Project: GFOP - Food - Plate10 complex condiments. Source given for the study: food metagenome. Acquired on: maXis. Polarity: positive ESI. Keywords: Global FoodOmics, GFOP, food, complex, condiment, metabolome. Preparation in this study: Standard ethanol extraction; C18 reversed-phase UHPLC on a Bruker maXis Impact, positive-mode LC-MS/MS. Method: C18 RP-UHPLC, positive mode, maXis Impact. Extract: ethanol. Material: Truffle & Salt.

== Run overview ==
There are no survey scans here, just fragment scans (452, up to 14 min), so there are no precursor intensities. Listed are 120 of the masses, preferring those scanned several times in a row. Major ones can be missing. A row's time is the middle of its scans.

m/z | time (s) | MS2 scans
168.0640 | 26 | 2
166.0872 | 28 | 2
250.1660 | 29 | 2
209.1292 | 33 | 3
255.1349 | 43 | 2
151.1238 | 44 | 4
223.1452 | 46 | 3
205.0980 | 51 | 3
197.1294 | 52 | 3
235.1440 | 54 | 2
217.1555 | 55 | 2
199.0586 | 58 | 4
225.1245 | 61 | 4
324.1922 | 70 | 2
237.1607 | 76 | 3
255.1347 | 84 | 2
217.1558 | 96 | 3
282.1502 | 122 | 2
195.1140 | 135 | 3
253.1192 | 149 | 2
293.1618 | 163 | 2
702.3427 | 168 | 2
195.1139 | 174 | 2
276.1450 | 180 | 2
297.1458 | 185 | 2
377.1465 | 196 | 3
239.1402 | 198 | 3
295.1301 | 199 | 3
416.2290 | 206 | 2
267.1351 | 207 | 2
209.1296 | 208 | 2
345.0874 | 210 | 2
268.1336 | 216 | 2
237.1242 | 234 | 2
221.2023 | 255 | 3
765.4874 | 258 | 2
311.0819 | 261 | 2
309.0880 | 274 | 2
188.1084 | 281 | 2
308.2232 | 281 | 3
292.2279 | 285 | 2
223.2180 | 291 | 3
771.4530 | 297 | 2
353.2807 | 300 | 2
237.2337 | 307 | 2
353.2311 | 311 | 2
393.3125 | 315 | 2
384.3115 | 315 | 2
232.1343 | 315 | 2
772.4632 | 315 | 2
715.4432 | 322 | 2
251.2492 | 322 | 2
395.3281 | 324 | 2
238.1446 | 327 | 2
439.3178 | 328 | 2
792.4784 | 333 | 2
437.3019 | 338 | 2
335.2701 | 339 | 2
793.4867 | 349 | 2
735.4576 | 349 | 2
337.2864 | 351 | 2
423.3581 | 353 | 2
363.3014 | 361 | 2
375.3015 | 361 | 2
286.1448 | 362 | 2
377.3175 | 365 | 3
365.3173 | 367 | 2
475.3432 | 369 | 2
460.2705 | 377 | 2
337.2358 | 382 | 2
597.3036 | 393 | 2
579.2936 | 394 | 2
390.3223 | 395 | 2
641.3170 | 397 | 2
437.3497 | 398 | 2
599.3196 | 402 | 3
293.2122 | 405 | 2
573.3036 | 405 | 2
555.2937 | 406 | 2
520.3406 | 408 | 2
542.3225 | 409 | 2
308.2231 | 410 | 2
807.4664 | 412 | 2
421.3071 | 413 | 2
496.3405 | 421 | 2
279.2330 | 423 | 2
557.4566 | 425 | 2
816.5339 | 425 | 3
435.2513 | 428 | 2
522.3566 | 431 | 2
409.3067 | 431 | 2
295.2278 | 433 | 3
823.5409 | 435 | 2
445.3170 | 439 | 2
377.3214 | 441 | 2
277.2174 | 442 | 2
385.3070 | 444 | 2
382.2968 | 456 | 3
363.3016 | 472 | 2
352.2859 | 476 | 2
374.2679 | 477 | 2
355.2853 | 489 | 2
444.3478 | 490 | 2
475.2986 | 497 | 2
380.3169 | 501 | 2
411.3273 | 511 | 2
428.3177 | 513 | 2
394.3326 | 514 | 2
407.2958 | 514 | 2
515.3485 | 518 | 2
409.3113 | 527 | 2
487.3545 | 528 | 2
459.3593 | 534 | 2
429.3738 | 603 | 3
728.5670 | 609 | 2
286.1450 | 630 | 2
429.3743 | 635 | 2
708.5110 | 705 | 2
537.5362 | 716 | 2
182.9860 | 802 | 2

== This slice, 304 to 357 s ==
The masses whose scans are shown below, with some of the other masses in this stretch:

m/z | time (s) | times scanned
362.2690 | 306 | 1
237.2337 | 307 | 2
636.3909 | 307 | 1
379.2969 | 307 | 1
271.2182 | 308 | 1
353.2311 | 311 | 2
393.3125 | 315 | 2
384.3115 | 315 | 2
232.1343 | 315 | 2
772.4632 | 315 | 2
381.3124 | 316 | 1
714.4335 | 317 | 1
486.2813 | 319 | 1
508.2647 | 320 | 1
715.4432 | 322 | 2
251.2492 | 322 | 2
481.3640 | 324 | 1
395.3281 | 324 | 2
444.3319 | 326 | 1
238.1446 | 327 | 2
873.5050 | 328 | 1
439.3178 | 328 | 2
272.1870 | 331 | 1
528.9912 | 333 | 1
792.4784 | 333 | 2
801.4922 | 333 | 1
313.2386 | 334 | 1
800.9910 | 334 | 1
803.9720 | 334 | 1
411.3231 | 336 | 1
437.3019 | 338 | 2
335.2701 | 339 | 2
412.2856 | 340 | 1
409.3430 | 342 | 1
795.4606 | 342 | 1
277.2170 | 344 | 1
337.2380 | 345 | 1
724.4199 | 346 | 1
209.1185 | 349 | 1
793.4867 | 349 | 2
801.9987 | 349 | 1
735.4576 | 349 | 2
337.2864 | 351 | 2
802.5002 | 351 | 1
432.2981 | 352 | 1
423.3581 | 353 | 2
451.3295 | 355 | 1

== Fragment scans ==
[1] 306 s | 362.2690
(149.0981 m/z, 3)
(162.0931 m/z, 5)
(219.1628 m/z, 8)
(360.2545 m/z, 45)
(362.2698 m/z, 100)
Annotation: Ion formula probably C22H36NO3+.

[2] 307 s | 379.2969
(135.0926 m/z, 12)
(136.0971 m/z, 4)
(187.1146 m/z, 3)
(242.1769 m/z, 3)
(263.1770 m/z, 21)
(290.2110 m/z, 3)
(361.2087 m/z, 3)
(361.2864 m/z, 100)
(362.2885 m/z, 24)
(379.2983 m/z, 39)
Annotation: Ion formula probably C22H39N2O3+. (p = 0.87).
Fragment ions:
  135.0926 = C8H11N2+
  263.1770 = C15H23N2O2+ loss of C7H16O
  361.2864 = C22H37N2O2+ loss of H2O
  379.2983 = C22H39N2O3+ precursor

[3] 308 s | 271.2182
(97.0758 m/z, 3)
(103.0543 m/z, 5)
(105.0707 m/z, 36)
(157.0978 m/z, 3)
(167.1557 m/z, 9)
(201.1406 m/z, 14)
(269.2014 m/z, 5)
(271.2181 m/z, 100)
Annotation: Ion formula C18H27N2+; adduct and structure open. (p = 0.97).
Fragment ions:
  97.0758 = C5H9N2+ loss of C13H18
  103.0543 = C8H7+ loss of C10H20N2
  105.0707 = C8H9+ loss of C10H18N2
  167.1557 = C10H19N2+ loss of C8H8
  201.1406 = C13H17N2+ loss of C5H10
  271.2181 = C18H27N2+ precursor

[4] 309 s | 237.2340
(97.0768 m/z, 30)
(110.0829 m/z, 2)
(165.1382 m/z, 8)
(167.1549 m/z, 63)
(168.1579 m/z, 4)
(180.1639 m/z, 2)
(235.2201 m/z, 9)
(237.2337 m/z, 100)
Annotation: Ion formula C15H29N2+; adduct and structure open. (p = 0.99).
Fragment ions:
  97.0768 = C5H9N2+ loss of C10H20
  167.1549 = C10H19N2+ loss of C5H10
  237.2337 = C15H29N2+ precursor

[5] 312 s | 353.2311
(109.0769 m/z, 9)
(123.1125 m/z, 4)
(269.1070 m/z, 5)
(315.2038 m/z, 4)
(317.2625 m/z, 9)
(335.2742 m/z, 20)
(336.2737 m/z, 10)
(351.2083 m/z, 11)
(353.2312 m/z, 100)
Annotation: Ion formula probably C18H34NaO5+. A better scan would help confirm this.

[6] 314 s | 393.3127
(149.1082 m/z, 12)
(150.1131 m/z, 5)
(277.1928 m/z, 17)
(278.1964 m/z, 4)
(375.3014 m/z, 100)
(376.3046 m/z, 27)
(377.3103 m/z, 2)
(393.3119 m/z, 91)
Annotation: Ion formula C23H41N2O3+; adduct and structure open. (p = 0.99).
Fragment ions:
  149.1082 = C9H13N2+
  277.1928 = C16H25N2O2+ loss of C7H16O
  375.3014 = C23H39N2O2+ loss of H2O
  393.3119 = C23H41N2O3+ precursor

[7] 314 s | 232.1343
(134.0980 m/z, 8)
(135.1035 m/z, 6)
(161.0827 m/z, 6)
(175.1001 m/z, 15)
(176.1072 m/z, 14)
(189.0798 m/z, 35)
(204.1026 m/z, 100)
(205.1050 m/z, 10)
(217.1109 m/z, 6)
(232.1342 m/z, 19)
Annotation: Likely formula C14H17NO2 ([M+H]+, ion C14H18NO2+). (p = 0.71).
Ranked candidates for C14H17NO2 [M+H]+:
  0.17 6-ethoxy-2,2,4-trimethylquinolin-8-one, CCOC1=CC(=O)C2=NC(C)(C)C=C(C)C2=C1
  0.83 other
Fragment ions:
  134.0980 = C9H12N+ loss of C5H6O2
  175.1001 = C11H13NO+•
  176.1072 = C11H14NO+ loss of C3H4O
  189.0798 = C11H11NO2+•
  204.1026 = C12H14NO2+ loss of C2H4
  232.1342 = C14H18NO2+ precursor

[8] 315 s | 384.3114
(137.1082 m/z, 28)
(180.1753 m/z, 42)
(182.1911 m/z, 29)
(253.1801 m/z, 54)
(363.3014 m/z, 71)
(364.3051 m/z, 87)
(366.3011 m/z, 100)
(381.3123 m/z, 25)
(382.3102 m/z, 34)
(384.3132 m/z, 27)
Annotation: Ion formula probably C22H42NO4+.

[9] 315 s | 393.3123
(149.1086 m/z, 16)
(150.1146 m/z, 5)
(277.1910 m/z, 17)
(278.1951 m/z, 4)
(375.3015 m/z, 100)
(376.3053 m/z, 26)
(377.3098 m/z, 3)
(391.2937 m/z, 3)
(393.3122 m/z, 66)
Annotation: Formula candidates: C23H41N2O3+ 0.94. Top candidate: [M+H]+ of C23H40N2O3. Under C23H41N2O3+: assigned ions: 375.3015 C23H39N2O2+, 149.1086 C9H13N2+. Mass differences fit H2O to 375.3015.

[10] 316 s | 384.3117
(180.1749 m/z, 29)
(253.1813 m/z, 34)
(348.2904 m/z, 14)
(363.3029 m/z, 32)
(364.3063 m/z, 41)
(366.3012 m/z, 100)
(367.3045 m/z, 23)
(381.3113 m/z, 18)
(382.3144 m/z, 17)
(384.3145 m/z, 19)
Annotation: Ion formula probably C22H42NO4+. (p = 0.67).
Fragment ions:
  180.1749 = C12H22N+
  253.1813 = C15H25O3+ loss of C7H17NO
  348.2904 = C22H38NO2+ loss of 2 H2O
  366.3012 = C22H40NO3+ loss of H2O
  384.3145 = C22H42NO4+ precursor

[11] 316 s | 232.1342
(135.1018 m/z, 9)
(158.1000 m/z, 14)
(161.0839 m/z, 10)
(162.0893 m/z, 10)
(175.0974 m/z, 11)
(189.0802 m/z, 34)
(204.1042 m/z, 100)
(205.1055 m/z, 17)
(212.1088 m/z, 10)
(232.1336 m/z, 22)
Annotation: Ion formula probably C14H18NO2+. Another ion of the same compound would help confirm this. (p = 0.71).
Fragment ions:
  189.0802 = C11H11NO2+•
  204.1042 = C12H14NO2+ loss of C2H4
  232.1336 = C14H18NO2+ precursor

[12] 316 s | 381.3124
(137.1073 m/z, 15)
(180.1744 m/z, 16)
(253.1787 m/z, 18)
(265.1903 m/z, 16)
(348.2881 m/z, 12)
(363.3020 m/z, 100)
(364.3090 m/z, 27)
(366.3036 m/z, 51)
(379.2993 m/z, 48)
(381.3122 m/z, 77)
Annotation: Ion formula probably C22H41N2O3+.

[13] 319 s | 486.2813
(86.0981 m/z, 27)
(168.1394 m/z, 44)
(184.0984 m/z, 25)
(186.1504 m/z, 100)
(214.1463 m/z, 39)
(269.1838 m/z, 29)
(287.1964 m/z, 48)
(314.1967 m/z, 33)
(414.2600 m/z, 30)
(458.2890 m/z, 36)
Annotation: Likely formula C23H39N3O8 ([M+H]+, ion C23H40N3O8+). (p = 0.97).
Ranked candidates for C23H39N3O8 [M+H]+:
  0.07 Sarcodon scabrosus Depsipeptide, CCC(C)C1NC(=O)C(C(C)C)OC(=O)C(C(C)O)NC(=O)C(C)NC(=O)C(C(C)C)OC1=O
  0.06 Roseotoxin S, CCC(C)C1N=C(O)C(C(C)C)OC(=O)C(C)N=C(O)C(C(C)O)N=C(O)C(C(C)C)OC1=O
  0.04 CC(C)CC1NC(=O)C(C(C)C)OC(=O)C(C(C)O)NC(=O)C(C)NC(=O)C(C(C)C)OC1=O (in silico)
  0.83 other
Fragment ions:
  86.0981 = C5H12N+
  168.1394 = C10H18NO+
  184.0984 = C9H14NO3+
  186.1504 = C10H20NO2+
  214.1463 = C11H20NO3+
  314.1967 = C16H28NO5+ loss of C7H12N2O3
  414.2600 = C20H36N3O6+ loss of C3H4O2
  458.2890 = C22H40N3O7+ loss of CO

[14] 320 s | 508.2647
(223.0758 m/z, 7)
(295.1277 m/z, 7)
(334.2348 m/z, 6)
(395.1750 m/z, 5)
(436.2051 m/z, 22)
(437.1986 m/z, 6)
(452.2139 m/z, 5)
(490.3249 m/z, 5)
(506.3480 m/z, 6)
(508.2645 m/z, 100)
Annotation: Appears at about the same time as scan 13, and the two masses fit one molecule, C23H39N3O8, as [M+H]+ there and [M+Na]+ here. The ion is then C23H39N3NaO8+.

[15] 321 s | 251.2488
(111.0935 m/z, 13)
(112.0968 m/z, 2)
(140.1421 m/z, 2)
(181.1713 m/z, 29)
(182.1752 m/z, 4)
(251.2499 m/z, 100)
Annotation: Likely formula C16H30N2 ([M+H]+, ion C16H31N2+). (p = 0.73).
Fragment ions:
  111.0935 = C6H11N2+ loss of C10H20
  181.1713 = C11H21N2+ loss of C5H10
  251.2499 = C16H31N2+ precursor

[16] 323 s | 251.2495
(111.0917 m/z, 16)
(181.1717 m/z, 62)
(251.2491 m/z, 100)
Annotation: Likely formula C16H30N2 ([M+H]+, ion C16H31N2+). (p = 0.73).
Fragment ions:
  111.0917 = C6H11N2+ loss of C10H20
  181.1717 = C11H21N2+ loss of C5H10
  251.2491 = C16H31N2+ precursor

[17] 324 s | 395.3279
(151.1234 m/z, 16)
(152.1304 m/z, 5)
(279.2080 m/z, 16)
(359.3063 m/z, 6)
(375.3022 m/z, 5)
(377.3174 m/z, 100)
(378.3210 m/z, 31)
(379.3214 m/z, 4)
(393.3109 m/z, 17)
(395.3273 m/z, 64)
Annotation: Ion formula C23H43N2O3+; adduct and structure open. (p = 0.96).
Fragment ions:
  151.1234 = C9H15N2+
  279.2080 = C16H27N2O2+ loss of C7H16O
  359.3063 = C23H39N2O+ loss of 2 H2O
  377.3174 = C23H41N2O2+ loss of H2O
  395.3273 = C23H43N2O3+ precursor

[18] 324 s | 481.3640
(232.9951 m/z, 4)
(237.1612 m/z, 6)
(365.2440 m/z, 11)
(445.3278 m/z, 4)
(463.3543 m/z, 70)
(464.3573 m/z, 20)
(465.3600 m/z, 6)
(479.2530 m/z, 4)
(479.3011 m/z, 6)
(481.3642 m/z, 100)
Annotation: Formula candidates: C27H49N2O5+ 0.76. Top candidate: [M+H]+ of C27H48N2O5. Under C27H49N2O5+: fragment formulas: 463.3543 C27H47N2O4+, 365.2440 C20H33N2O4+, 237.1612 C13H21N2O2+. Mass differences fit H2O to 463.3543.

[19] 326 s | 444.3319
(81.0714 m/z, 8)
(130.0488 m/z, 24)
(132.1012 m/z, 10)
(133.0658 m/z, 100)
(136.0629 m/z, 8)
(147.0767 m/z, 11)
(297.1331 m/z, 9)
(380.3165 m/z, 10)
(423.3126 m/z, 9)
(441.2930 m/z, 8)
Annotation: Formula candidates: C20H42N7O4+ 0.29. Fragments with one fitting formula: 147.0767 C5H11N2O3+, 81.0714 C6H9+.

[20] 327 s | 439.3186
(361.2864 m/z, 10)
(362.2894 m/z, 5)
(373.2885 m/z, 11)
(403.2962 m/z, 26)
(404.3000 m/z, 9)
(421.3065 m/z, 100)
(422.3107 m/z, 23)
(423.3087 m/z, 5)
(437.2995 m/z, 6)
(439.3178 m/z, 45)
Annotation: Formula candidates: C24H43N2O5+ 0.88. Top candidate: [M+H]+ of C24H42N2O5. Under C24H43N2O5+: assigned ions: 421.3065 C24H41N2O4+, 403.2962 C24H39N2O3+, 373.2885 C23H37N2O2+, 361.2864 C22H37N2O2+.

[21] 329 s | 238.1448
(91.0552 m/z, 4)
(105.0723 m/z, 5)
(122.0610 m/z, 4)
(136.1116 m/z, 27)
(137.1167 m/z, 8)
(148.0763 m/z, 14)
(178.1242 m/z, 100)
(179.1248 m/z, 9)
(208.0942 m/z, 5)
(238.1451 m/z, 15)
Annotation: Likely formula C13H19NO3 ([M+H]+, ion C13H20NO3+). (p = 0.83).
Fragment ions:
  91.0552 = C7H7+ loss of C6H13NO3
  122.0610 = C7H8NO+ loss of C6H12O2
  148.0763 = C9H10NO+ loss of C4H10O2
  178.1242 = C11H16NO+ loss of C2H4O2
  238.1451 = C13H20NO3+ precursor

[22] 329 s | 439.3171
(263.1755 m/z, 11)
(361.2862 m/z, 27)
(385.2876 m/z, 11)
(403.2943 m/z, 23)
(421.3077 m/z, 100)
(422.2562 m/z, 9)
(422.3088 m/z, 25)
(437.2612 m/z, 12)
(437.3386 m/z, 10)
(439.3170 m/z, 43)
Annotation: Ion formula probably C24H43N2O5+. (p = 0.84).
Fragment ions:
  263.1755 = C15H23N2O2+ loss of C9H20O3
  361.2862 = C22H37N2O2+ loss of C2H6O3
  385.2876 = C24H37N2O2+ loss of 3 H2O
  421.3077 = C24H41N2O4+ loss of H2O
  439.3170 = C24H43N2O5+ precursor

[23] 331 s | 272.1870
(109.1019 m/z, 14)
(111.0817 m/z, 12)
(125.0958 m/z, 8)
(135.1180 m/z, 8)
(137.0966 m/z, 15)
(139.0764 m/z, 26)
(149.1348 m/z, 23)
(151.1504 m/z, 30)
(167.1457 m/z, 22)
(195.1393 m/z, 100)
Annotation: Likely formula C14H22O4 ([M+NH4]+, ion C14H26NO4+). (p = 0.97).
Fragment ions:
  109.1019 = C8H13+ loss of C6H13NO4
  111.0817 = C7H11O+ loss of C7H15NO3
  135.1180 = C10H15+ loss of C4H11NO4
  137.0966 = C9H13O+ loss of C5H13NO3
  139.0764 = C8H11O2+ loss of C6H15NO2
  195.1393 = C12H19O2+ loss of C2H7NO2

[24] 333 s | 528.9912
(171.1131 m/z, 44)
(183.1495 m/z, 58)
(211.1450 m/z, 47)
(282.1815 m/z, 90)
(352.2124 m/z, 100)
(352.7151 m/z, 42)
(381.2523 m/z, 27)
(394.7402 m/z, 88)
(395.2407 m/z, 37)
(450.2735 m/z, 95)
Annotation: No confident match or formula.

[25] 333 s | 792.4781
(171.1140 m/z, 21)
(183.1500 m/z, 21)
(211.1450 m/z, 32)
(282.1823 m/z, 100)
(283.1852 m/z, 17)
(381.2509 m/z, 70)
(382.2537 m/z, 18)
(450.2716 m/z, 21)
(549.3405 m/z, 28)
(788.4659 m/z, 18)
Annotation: No annotation.

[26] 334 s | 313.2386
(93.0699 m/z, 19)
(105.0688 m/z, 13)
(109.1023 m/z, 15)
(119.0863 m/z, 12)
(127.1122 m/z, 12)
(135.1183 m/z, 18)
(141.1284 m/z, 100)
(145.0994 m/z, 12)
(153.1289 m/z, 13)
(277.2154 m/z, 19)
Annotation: Ion formula C18H33O4+; adduct and structure open. (p = 1.00).
Fragment ions:
  93.0699 = C7H9+
  109.1023 = C8H13+
  119.0863 = C9H11+
  127.1122 = C8H15O+ loss of C10H18O3
  135.1183 = C10H15+ loss of C8H18O4
  141.1284 = C9H17O+ loss of C9H16O3
  153.1289 = C10H17O+ loss of C8H16O3

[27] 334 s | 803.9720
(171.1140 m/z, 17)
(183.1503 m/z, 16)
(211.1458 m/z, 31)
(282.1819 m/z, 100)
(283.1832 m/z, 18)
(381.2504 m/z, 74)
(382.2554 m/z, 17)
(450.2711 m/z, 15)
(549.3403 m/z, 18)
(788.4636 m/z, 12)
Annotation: Unassigned.

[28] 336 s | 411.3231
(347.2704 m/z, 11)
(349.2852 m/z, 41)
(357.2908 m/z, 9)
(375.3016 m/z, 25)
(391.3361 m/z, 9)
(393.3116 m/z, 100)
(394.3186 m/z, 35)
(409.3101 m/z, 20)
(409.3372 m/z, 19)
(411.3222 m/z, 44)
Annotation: Ion formula probably C23H43N2O4+. (p = 0.60).
Fragment ions:
  347.2704 = C21H35N2O2+
  349.2852 = C21H37N2O2+ loss of C2H6O2
  357.2908 = C23H37N2O+ loss of 3 H2O
  375.3016 = C23H39N2O2+ loss of 2 H2O
  393.3116 = C23H41N2O3+ loss of H2O
  411.3222 = C23H43N2O4+ precursor

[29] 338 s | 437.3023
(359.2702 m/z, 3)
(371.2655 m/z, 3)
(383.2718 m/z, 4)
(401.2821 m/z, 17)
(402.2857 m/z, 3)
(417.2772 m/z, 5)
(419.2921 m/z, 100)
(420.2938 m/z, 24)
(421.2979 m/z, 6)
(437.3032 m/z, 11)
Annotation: Formula candidates: C24H41N2O5+ 0.94. Top candidate: [M+H]+ of C24H40N2O5. Under C24H41N2O5+: peaks explained: 419.2921 C24H39N2O4+, 401.2821 C24H37N2O3+. Mass differences fit H2O to 419.2921, 2 H2O to 401.2821.

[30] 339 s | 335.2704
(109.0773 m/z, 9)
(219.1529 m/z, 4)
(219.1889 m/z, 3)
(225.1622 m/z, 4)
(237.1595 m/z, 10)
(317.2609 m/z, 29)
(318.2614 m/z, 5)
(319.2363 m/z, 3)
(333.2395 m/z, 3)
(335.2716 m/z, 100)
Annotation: Ion formula C20H35N2O2+; adduct and structure open. (p = 0.98).
Ranked candidates for C20H34N2O2 [M+H]+:
  0.08 O=C(O)CCCCCCCC=CCCCCCCCc1ncc[nH]1 (in silico)
  0.03 CCCCCCC=CC1C2CC(NN2)C1CC=CCCCC(=O)O
  0.89 other
Fragment ions:
  109.0773 = C6H9N2+
  225.1622 = C12H21N2O2+ loss of C8H14
  317.2609 = C20H33N2O+ loss of H2O
  335.2716 = C20H35N2O2+ precursor

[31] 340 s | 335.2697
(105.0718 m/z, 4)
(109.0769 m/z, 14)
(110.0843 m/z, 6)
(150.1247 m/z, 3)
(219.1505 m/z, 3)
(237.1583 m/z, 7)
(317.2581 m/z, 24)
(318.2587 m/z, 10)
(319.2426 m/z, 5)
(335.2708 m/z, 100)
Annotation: Fragments with one fitting formula: 109.0769 C6H9N2+.

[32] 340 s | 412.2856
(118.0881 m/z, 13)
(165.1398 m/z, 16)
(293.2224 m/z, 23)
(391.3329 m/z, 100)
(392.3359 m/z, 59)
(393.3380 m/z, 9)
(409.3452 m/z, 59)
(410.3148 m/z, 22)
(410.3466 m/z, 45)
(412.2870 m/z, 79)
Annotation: Fragments with one fitting formula: 165.1398 C10H17N2+, 118.0881 C5H12NO2+.

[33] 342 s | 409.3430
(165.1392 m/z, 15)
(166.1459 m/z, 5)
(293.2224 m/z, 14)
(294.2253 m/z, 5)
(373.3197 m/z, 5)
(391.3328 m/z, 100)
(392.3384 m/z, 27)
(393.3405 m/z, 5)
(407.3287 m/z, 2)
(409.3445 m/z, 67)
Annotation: Formula candidates: C24H45N2O3+ 0.96. Top candidate: [M+H]+ of C24H44N2O3. Under C24H45N2O3+: assigned ions: 391.3328 C24H43N2O2+, 293.2224 C17H29N2O2+, 165.1392 C10H17N2+. Mass differences fit H2O to 391.3328.

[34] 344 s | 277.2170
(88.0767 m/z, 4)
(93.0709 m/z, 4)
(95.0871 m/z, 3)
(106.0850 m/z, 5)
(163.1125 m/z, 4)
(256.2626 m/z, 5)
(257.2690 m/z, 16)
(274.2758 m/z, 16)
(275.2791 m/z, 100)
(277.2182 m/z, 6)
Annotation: Ion formula probably C18H29O2+. The call may need more than this one scan. Much of the strong signal is not assigned to this ion.

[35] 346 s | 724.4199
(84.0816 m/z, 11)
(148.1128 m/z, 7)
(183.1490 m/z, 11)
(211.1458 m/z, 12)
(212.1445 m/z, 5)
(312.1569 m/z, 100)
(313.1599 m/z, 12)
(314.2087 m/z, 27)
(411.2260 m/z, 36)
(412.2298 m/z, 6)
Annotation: Fragments with one fitting formula: 148.1128 C10H14N+, 84.0816 C5H10N+.

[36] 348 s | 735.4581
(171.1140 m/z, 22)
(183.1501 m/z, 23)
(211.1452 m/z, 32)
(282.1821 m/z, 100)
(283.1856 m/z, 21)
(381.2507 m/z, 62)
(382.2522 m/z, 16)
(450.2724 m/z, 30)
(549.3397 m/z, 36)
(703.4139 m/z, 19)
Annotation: No confident match or formula.

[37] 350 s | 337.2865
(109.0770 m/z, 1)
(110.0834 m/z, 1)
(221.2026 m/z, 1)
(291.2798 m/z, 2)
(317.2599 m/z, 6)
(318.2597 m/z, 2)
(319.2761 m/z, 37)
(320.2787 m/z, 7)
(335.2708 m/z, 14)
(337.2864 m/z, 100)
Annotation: Likely formula C20H36N2O2 ([M+H]+, ion C20H37N2O2+). (p = 0.74).
Ranked candidates for C20H36N2O2 [M+H]+:
  0.11 15-(1,2-dimethylimidazol-4-yl)pentadecanoic acid, Cc1nc(CCCCCCCCCCCCCCC(=O)O)cn1C
  0.89 other
Fragment ions:
  291.2798 = C19H35N2+ loss of CH2O2
  319.2761 = C20H35N2O+ loss of H2O
  337.2864 = C20H37N2O2+ precursor

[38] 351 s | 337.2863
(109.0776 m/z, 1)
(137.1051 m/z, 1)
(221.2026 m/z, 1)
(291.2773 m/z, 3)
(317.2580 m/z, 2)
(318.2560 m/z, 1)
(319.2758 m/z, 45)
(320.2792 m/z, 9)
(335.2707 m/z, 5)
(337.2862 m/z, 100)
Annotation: Formula candidates: C20H37N2O2+ 0.91. Top candidate: [M+H]+ of C20H36N2O2. Mass differences fit H2O to 319.2758.

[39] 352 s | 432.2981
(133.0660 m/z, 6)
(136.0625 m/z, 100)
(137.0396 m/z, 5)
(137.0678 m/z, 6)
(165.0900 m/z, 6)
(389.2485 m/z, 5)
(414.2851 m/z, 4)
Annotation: Likely formula C23H37N5O3 ([M+H]+, ion C23H38N5O3+). (p = 0.90).
Ranked candidates for C23H37N5O3 [M+H]+:
  0.15 O=C(O)CCCCCCCCCCCCCCCCC(=O)Nc1ncnc2nc[nH]c12 (in silico)
  0.85 other
Fragment ions:
  133.0660 = C9H9O+
  136.0625 = C5H6N5+

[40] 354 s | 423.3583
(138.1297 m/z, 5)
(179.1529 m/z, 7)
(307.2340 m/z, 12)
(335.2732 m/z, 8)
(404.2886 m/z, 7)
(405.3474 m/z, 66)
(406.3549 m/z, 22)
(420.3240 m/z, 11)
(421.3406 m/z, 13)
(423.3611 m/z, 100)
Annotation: Mass differences fit H2O to 405.3474. Fragments with one fitting formula: 138.1297 C9H16N+.

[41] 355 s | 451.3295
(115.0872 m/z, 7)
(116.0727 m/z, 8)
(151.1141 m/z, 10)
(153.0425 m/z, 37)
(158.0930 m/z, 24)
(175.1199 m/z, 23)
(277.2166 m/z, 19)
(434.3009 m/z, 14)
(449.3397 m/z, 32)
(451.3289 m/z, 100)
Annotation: Ion formula probably C24H43N4O4+. (p = 0.55).
Fragment ions:
  115.0872 = C5H11N2O+
  153.0425 = C5H5N4O2+
  158.0930 = C6H12N3O2+
  175.1199 = C6H15N4O2+
  451.3289 = C24H43N4O4+ precursor

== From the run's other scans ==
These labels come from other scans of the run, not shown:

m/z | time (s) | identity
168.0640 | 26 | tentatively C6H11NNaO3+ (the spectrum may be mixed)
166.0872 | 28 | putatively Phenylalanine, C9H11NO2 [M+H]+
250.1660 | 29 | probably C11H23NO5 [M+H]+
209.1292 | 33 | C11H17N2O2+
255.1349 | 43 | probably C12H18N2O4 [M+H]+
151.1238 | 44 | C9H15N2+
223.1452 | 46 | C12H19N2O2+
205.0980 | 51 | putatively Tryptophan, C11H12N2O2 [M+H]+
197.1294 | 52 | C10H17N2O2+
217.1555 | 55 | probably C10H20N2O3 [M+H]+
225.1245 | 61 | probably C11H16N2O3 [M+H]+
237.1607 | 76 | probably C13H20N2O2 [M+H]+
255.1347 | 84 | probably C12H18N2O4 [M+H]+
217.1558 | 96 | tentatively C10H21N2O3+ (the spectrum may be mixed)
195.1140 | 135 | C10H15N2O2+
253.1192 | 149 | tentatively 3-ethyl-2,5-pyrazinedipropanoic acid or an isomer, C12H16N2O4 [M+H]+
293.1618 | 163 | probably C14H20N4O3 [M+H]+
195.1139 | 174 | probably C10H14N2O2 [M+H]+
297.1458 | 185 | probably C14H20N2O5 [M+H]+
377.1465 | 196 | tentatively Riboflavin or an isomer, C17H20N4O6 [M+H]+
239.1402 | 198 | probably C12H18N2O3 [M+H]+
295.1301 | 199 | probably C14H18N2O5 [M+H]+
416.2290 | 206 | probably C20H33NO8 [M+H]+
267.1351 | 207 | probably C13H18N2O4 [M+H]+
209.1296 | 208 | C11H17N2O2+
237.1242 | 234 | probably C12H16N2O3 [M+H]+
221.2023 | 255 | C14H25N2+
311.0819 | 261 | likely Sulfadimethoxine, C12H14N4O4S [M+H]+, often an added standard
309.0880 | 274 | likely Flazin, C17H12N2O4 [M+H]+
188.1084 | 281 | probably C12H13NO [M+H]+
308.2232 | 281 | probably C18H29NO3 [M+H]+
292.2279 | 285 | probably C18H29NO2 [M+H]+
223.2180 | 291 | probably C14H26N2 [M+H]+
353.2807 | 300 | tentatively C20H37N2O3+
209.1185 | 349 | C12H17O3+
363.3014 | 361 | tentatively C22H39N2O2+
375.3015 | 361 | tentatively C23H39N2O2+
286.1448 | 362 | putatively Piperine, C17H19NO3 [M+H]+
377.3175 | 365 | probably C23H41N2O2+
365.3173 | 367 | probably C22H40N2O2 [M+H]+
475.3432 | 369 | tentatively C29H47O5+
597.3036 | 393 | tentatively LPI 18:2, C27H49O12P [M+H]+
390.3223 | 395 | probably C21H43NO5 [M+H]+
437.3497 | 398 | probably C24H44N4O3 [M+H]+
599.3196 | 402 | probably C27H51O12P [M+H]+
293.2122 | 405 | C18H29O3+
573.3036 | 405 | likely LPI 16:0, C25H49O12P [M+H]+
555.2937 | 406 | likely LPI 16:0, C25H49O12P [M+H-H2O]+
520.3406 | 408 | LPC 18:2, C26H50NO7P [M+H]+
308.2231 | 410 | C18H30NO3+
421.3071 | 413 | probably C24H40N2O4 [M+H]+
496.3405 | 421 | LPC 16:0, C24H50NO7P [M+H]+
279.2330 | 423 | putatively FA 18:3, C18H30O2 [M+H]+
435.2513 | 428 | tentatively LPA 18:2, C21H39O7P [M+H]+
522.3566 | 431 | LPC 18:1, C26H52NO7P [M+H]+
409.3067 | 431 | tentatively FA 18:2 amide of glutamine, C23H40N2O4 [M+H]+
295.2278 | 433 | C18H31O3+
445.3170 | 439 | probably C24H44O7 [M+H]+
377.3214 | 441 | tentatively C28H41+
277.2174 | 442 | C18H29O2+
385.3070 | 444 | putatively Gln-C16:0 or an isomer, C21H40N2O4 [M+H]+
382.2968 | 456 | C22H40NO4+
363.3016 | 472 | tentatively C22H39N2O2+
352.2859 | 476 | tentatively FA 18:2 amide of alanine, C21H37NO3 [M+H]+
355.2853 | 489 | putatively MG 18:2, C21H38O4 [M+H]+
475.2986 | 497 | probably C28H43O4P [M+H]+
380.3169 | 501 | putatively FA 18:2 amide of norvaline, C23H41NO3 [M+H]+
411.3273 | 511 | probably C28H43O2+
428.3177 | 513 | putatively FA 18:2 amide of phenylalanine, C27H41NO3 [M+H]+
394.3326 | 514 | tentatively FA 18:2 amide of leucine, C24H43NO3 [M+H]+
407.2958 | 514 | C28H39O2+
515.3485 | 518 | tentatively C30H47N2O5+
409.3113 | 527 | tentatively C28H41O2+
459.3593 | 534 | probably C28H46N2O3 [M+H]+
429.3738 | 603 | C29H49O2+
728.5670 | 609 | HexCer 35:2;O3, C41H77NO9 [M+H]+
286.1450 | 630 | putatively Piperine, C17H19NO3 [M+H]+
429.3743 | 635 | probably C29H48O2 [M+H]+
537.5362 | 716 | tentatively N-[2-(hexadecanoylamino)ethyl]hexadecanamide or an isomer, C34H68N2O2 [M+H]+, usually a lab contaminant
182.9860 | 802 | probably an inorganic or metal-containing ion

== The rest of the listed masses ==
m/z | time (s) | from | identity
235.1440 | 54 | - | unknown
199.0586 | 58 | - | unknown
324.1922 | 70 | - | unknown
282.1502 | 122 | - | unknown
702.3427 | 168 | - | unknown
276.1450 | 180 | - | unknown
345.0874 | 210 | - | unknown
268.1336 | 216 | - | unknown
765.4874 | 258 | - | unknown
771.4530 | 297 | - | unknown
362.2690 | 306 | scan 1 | tentatively C22H36NO3+
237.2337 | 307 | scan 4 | C15H29N2+
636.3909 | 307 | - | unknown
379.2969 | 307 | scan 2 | tentatively C22H39N2O3+
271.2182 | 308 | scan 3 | C18H27N2+
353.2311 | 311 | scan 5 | tentatively C18H34NaO5+
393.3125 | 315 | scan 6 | C23H41N2O3+
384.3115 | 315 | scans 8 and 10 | tentatively C22H42NO4+
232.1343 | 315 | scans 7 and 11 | probably C14H17NO2 [M+H]+
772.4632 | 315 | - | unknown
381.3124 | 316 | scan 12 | tentatively C22H41N2O3+
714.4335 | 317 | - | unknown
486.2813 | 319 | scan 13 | probably C23H39N3O8 [M+H]+
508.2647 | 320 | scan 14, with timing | probably [M+Na]+ of the molecule that gives 486.2813 (C23H39N3O8)
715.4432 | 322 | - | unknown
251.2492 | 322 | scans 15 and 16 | probably C16H30N2 [M+H]+
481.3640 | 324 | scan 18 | unknown
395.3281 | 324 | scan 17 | C23H43N2O3+
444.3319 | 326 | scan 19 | unknown
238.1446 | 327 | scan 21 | probably C13H19NO3 [M+H]+
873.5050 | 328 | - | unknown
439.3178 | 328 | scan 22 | tentatively C24H43N2O5+
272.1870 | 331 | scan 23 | probably C14H22O4 [M+NH4]+
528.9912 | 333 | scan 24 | unknown
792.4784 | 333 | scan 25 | unknown
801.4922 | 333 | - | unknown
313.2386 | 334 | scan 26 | C18H33O4+
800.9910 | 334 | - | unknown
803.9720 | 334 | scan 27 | unknown
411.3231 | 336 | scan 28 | tentatively C23H43N2O4+
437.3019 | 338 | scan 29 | unknown
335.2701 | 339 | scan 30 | C20H35N2O2+
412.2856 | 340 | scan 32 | unknown
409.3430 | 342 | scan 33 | unknown
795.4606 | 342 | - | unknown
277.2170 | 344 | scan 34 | tentatively C18H29O2+ (the spectrum may be mixed)
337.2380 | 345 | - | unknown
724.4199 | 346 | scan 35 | unknown
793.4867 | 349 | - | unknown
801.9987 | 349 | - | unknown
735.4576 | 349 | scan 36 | unknown
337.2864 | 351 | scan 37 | probably C20H36N2O2 [M+H]+
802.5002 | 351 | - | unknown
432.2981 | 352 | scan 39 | probably C23H37N5O3 [M+H]+
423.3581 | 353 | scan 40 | unknown
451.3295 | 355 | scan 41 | tentatively C24H43N4O4+
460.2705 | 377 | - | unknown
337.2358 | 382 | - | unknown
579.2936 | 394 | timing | probably [M+H-H2O]+ of the molecule that gives 597.3036 (tentatively LPI 18:2)
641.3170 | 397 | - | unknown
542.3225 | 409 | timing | probably [M+Na]+ of the molecule that gives 520.3406 (LPC 18:2)
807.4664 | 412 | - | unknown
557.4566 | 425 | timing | probably [2M+H]+ of the molecule that gives 279.2330 (putatively FA 18:3)
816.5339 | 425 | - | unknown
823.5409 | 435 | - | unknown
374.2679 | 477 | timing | probably [M+Na]+ of the molecule that gives 352.2859 (tentatively FA 18:2 amide of alanine)
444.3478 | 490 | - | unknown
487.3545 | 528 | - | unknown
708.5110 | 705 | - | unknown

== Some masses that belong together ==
- At 319 s, 2 masses probably come from one molecule, C23H39N3O8: 486.2813 [M+H]+ and 508.2647 [M+Na]+.
- At 393 s, 2 masses probably come from one molecule, tentatively LPI 18:2 (C27H49O12P): 597.3036 [M+H]+ and 579.2936 [M+H-H2O]+.
- At 408 s, 2 masses probably come from one molecule, LPC 18:2 (C26H50NO7P): 520.3406 [M+H]+ and 542.3225 [M+Na]+.
- At 423 s, 2 masses probably come from one molecule, putatively FA 18:3 (C18H30O2): 279.2330 [M+H]+ and 557.4566 [2M+H]+.
- At 476 s, 2 masses probably come from one molecule, tentatively FA 18:2 amide of alanine (C21H37NO3): 352.2859 [M+H]+ and 374.2679 [M+Na]+.